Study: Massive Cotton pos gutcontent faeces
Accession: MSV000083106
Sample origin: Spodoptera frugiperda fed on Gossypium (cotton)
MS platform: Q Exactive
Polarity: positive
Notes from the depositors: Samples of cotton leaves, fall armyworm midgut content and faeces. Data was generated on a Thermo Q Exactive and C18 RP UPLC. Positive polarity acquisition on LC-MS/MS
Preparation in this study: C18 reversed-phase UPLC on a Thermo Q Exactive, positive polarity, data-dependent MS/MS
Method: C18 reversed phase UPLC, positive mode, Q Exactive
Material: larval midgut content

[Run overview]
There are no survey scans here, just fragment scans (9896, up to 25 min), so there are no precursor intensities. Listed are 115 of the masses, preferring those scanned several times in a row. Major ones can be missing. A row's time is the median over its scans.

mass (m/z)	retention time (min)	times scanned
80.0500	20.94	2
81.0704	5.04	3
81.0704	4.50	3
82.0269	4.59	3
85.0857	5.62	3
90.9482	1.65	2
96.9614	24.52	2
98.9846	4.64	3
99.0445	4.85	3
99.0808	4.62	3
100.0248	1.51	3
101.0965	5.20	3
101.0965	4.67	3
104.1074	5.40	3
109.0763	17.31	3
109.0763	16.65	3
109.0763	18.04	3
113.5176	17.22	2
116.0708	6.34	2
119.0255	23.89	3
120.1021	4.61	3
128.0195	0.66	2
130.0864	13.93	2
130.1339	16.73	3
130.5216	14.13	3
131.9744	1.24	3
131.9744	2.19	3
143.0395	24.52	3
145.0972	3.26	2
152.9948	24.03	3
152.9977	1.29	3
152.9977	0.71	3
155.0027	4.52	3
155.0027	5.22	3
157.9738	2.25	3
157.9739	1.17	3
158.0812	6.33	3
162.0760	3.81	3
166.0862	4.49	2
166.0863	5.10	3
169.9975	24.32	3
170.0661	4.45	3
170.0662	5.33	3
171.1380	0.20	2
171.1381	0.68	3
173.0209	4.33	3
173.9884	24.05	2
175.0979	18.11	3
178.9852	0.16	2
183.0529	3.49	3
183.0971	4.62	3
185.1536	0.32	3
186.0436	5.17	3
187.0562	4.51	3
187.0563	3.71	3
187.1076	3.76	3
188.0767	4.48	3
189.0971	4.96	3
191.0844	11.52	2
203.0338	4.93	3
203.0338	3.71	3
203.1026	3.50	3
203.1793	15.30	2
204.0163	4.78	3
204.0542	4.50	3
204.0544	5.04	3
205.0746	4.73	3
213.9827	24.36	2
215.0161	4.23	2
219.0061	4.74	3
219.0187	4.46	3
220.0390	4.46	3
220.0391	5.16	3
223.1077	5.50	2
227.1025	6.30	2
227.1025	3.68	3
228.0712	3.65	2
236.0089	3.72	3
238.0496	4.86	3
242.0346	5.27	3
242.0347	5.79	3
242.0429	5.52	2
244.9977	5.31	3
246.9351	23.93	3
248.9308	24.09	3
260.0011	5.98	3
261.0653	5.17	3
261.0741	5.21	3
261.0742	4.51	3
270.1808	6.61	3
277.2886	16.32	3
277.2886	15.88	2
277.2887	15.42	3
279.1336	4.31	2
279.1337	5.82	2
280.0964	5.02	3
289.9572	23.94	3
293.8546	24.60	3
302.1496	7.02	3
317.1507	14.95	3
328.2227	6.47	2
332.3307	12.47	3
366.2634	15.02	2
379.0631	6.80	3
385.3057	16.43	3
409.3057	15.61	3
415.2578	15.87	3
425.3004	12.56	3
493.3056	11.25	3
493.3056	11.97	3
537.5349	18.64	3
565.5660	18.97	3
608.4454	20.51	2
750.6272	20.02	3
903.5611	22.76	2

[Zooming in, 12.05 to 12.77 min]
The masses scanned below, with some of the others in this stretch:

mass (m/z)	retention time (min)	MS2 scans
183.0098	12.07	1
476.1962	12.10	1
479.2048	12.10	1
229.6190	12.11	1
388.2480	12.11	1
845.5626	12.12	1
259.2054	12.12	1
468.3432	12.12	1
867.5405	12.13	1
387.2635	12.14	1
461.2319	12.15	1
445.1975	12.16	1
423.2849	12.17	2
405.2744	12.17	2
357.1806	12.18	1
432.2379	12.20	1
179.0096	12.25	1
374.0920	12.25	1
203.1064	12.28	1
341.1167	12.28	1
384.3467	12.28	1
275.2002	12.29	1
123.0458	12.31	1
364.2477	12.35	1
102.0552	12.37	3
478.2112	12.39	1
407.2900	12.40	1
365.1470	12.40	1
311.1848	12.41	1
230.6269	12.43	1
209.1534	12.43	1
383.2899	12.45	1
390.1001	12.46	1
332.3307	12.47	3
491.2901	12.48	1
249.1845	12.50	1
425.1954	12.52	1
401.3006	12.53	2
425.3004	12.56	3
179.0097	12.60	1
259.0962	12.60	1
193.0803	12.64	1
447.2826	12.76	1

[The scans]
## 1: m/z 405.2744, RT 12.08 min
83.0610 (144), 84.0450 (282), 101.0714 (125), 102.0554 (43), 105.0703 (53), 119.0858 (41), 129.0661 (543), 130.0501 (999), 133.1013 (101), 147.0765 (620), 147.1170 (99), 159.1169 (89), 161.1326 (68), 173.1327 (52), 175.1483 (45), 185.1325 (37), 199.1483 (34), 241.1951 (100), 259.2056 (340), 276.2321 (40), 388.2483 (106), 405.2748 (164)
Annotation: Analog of FA 20:4 amide of glutamine; mass difference -28.0313, -C2H4. Ion C23H37N2O4+, neutral C23H36N2O4. Suggests C2H4 fewer (chain two carbons shorter). The scaffold is a hypothesis.

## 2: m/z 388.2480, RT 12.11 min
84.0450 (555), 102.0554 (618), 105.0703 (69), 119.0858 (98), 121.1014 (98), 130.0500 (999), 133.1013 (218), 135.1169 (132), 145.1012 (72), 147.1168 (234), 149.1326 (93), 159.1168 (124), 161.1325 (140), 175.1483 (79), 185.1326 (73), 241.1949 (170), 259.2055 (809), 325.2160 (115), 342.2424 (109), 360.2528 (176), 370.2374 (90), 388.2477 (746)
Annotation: Composition C23H34NO4+; not identified further. Likely class: Carboxylic acids and derivatives.

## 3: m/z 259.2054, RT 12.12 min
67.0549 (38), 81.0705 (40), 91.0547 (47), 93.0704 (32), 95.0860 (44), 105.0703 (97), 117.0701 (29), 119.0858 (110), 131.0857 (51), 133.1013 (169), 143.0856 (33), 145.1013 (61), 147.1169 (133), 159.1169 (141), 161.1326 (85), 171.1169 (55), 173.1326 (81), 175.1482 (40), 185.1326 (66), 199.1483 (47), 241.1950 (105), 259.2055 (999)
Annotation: Composition C18H27O+; not identified further.

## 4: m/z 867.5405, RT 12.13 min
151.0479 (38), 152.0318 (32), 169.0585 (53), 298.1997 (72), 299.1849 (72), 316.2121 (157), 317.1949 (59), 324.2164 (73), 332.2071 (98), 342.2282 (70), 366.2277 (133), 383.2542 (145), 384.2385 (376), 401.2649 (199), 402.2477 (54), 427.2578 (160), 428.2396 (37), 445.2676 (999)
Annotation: Tentative composition C46H76N4NaO10+. This ion alone may not settle the call.

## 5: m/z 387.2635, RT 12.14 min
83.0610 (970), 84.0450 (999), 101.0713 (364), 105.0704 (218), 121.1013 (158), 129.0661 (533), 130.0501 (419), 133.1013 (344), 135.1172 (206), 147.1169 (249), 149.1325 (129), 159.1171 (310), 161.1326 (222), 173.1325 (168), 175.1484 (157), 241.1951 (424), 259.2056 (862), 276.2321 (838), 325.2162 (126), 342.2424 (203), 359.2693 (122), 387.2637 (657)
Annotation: Tentative composition C23H35N2O3+.

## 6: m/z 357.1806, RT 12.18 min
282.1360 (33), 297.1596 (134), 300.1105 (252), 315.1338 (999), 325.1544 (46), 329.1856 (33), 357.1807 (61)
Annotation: Level 4: C20H25N2O4+.

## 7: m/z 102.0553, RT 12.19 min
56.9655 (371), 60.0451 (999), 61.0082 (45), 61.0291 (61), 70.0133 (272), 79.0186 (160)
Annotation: Composition C4H8NO2+; not identified further. Likely class: Carboxylic acids and derivatives.

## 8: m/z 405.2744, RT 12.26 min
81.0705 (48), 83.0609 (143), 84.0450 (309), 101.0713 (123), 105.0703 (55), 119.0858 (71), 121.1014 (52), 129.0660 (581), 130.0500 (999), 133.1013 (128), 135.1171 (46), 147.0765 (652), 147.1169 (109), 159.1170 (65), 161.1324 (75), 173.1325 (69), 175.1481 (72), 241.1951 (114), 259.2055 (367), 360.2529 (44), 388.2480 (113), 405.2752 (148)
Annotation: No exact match. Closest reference: FA 20:3 amide of glutamine ([M+H]+ 435.3217), shifted by -30.0470 (-C2H6). Likely C23H36N2O4, observed as [M+H]+. The scaffold is a hypothesis.

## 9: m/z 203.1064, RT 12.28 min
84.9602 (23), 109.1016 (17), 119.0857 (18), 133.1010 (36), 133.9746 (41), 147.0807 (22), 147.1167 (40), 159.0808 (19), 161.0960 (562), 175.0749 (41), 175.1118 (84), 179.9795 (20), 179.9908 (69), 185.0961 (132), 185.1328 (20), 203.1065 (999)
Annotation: Composition C13H15O2+; not identified further.

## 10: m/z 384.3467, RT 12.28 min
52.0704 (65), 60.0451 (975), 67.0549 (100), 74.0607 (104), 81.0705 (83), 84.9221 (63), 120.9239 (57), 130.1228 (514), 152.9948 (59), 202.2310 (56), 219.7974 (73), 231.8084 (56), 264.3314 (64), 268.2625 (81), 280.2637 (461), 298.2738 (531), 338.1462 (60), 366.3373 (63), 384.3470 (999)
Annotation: Composition C23H46NO3+; not identified further.

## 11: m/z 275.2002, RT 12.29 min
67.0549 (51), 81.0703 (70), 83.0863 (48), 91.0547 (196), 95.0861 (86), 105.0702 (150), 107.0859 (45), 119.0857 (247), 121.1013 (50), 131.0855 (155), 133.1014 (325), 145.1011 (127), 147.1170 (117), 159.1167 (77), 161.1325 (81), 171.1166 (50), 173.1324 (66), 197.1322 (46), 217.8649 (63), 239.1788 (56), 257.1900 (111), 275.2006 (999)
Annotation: Composition C18H27O2+; not identified further. Likely class: Fatty Acyls.

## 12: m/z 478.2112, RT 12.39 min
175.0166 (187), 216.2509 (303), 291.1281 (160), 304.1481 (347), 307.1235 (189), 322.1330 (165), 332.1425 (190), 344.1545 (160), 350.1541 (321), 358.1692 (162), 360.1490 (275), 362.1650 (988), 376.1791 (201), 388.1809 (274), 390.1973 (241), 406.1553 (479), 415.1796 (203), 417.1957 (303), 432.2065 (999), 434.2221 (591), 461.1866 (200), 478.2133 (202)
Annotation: Losses from the precursor: NH3 to 461.1866, CO2 to 434.2221, CH2O2 to 432.2065. No formula scored well. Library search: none.

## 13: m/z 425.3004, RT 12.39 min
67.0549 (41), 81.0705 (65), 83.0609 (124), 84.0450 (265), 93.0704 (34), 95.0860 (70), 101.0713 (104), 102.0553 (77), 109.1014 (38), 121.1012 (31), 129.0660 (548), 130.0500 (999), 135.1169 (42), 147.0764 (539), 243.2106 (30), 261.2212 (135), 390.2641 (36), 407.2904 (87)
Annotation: Likely formula C23H40N2O5 ([M+H]+, ion C23H41N2O5+). Likely class: Carboxylic acids and derivatives.

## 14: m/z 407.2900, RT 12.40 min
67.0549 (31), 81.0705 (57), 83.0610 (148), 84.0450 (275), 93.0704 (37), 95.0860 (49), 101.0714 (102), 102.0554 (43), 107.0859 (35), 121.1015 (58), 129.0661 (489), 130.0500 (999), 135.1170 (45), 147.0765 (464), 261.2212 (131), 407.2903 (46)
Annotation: [M+H]+ of FA 18:3 amide of glutamine, C23H38N2O4; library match, given at the level the spectrum supports. Class: N-acyl amide.

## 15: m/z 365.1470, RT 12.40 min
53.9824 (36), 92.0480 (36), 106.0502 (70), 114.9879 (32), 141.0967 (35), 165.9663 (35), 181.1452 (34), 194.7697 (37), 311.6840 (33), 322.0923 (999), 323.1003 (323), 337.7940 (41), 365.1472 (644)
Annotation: Losses from the precursor: C3H6 to 323.1003. Tentative composition C19H22N2NaO4+.

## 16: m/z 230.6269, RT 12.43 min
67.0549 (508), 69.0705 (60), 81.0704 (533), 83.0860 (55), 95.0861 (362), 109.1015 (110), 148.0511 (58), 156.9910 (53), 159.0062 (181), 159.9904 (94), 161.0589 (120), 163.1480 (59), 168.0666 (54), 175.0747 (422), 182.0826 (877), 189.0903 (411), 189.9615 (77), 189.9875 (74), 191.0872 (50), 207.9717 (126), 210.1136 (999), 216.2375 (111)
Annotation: No formula scored well. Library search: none.

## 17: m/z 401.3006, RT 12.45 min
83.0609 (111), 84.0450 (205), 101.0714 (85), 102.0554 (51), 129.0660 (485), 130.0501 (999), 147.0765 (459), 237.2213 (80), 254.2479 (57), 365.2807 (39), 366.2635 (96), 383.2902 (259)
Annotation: Likely formula C21H40N2O5 ([M+H]+, ion C21H41N2O5+). Likely class: Carboxylic acids and derivatives.
Possible structures for C21H40N2O5 [M+H]+ (probability): CCCCCCCCC(O)CCCCCCC(=O)NC(CCC(N)=O)C(=O)O (in silico) (0.09) | 3-hydroxyhexadecanoyl glutamine, CCCCCCCCCCCCCC(O)CC(=O)NC(CCC(N)=O)C(=O)O (in silico) (0.07) | NC(=O)CCC(NC(=O)CCCCCCCCCCCCCCCO)C(=O)O (in silico) (0.05) | other (0.79)

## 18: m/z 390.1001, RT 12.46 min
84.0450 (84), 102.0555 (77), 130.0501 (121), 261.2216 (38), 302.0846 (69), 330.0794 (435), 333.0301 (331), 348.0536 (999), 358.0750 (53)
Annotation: Losses from the precursor: C3H6 to 348.0536, C2H4O2 to 330.0794. Low-mass fragments fit 130.0501 C5H8NO3+, 102.0555 C4H8NO2+, 84.0450 C4H6NO+. Formula candidates: C13H21NNaO11+, score 0.09. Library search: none.

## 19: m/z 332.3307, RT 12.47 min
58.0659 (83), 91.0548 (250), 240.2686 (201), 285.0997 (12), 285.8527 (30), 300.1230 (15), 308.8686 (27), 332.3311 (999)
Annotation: Benzyl-dimethyl-tetradecylammonium, CCCCCCCCCCCCCC[N+](C)(C)Cc1ccccc1 or a close isomer (C23H42N, [M]+). Likely class: Benzene and substituted derivatives.

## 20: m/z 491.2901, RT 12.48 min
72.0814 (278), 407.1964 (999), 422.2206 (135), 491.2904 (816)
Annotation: Tentative composition C30H39N2O4+.

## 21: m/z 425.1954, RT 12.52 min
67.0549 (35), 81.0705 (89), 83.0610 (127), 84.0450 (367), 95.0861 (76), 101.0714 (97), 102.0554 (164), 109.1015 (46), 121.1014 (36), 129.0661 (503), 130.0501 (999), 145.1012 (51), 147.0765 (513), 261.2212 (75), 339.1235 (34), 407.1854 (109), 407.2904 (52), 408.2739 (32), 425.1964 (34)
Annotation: Losses from the precursor: H2O to 407.1854. Tentative composition C25H29O6+. A better scan would help confirm this. Much of the strong signal is not assigned to this ion.

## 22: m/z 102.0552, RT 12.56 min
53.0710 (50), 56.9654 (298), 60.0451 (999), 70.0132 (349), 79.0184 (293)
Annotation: Composition C4H8NO2+; not identified further. Likely class: Carboxylic acids and derivatives.

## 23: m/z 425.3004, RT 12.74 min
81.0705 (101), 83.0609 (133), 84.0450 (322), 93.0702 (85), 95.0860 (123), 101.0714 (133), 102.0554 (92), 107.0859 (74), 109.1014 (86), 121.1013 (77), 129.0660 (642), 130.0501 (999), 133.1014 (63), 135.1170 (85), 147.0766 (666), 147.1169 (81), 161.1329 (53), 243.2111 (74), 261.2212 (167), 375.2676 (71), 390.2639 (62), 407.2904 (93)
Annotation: Likely formula C23H40N2O5 ([M+H]+, ion C23H41N2O5+). Likely class: Carboxylic acids and derivatives.

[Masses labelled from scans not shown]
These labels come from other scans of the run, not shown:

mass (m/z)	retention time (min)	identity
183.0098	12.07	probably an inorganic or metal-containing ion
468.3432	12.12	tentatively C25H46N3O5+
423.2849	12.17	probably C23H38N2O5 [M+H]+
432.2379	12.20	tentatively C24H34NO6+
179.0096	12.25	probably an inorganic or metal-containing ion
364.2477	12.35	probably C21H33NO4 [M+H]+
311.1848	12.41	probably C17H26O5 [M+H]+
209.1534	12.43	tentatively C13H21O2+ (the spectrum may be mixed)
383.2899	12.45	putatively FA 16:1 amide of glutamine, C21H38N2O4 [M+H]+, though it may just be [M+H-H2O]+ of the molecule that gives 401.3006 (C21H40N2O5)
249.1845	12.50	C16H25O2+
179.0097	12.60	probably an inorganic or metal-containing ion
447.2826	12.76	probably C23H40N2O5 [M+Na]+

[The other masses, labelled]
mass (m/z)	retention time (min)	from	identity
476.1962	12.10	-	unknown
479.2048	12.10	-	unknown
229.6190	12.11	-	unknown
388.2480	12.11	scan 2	C23H34NO4+
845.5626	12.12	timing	probably [2M+H]+ of the molecule that gives 423.2849 (C23H38N2O5)
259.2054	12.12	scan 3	C18H27O+
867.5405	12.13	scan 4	tentatively C46H76N4NaO10+
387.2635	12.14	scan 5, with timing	probably [M+H-2H2O]+ of the molecule that gives 423.2849 (C23H38N2O5)
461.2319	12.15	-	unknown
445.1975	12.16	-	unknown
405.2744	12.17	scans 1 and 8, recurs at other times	probably C23H36N2O4 [M+H]+ (perhaps background, or a peak's tail)
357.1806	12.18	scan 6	C20H25N2O4+
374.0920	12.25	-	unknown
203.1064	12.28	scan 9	C13H15O2+
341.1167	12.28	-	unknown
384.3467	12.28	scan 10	C23H46NO3+
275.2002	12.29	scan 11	C18H27O2+
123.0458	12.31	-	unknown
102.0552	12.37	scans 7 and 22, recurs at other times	C4H8NO2+ (perhaps background, or a peak's tail)
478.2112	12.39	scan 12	unknown
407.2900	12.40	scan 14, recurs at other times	putatively FA 18:3 amide of glutamine, C23H38N2O4 [M+H]+ (perhaps background, or a peak's tail)
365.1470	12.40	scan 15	tentatively C19H22N2NaO4+
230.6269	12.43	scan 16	unknown
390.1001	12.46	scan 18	unknown
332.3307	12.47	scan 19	Benzyl-dimethyl-tetradecylammonium or an isomer, C23H42N [M]+, usually a lab contaminant
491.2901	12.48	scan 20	tentatively C30H39N2O4+
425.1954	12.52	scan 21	tentatively C25H29O6+ (the spectrum may be mixed)
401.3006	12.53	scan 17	probably C21H40N2O5 [M+H]+
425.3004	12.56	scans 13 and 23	probably C23H40N2O5 [M+H]+
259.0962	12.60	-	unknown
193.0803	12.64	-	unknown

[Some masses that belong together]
- At 12.17 min, 3 masses probably come from one molecule, C23H38N2O5: 423.2849 [M+H]+, 387.2635 [M+H-2H2O]+ and 845.5626 [2M+H]+.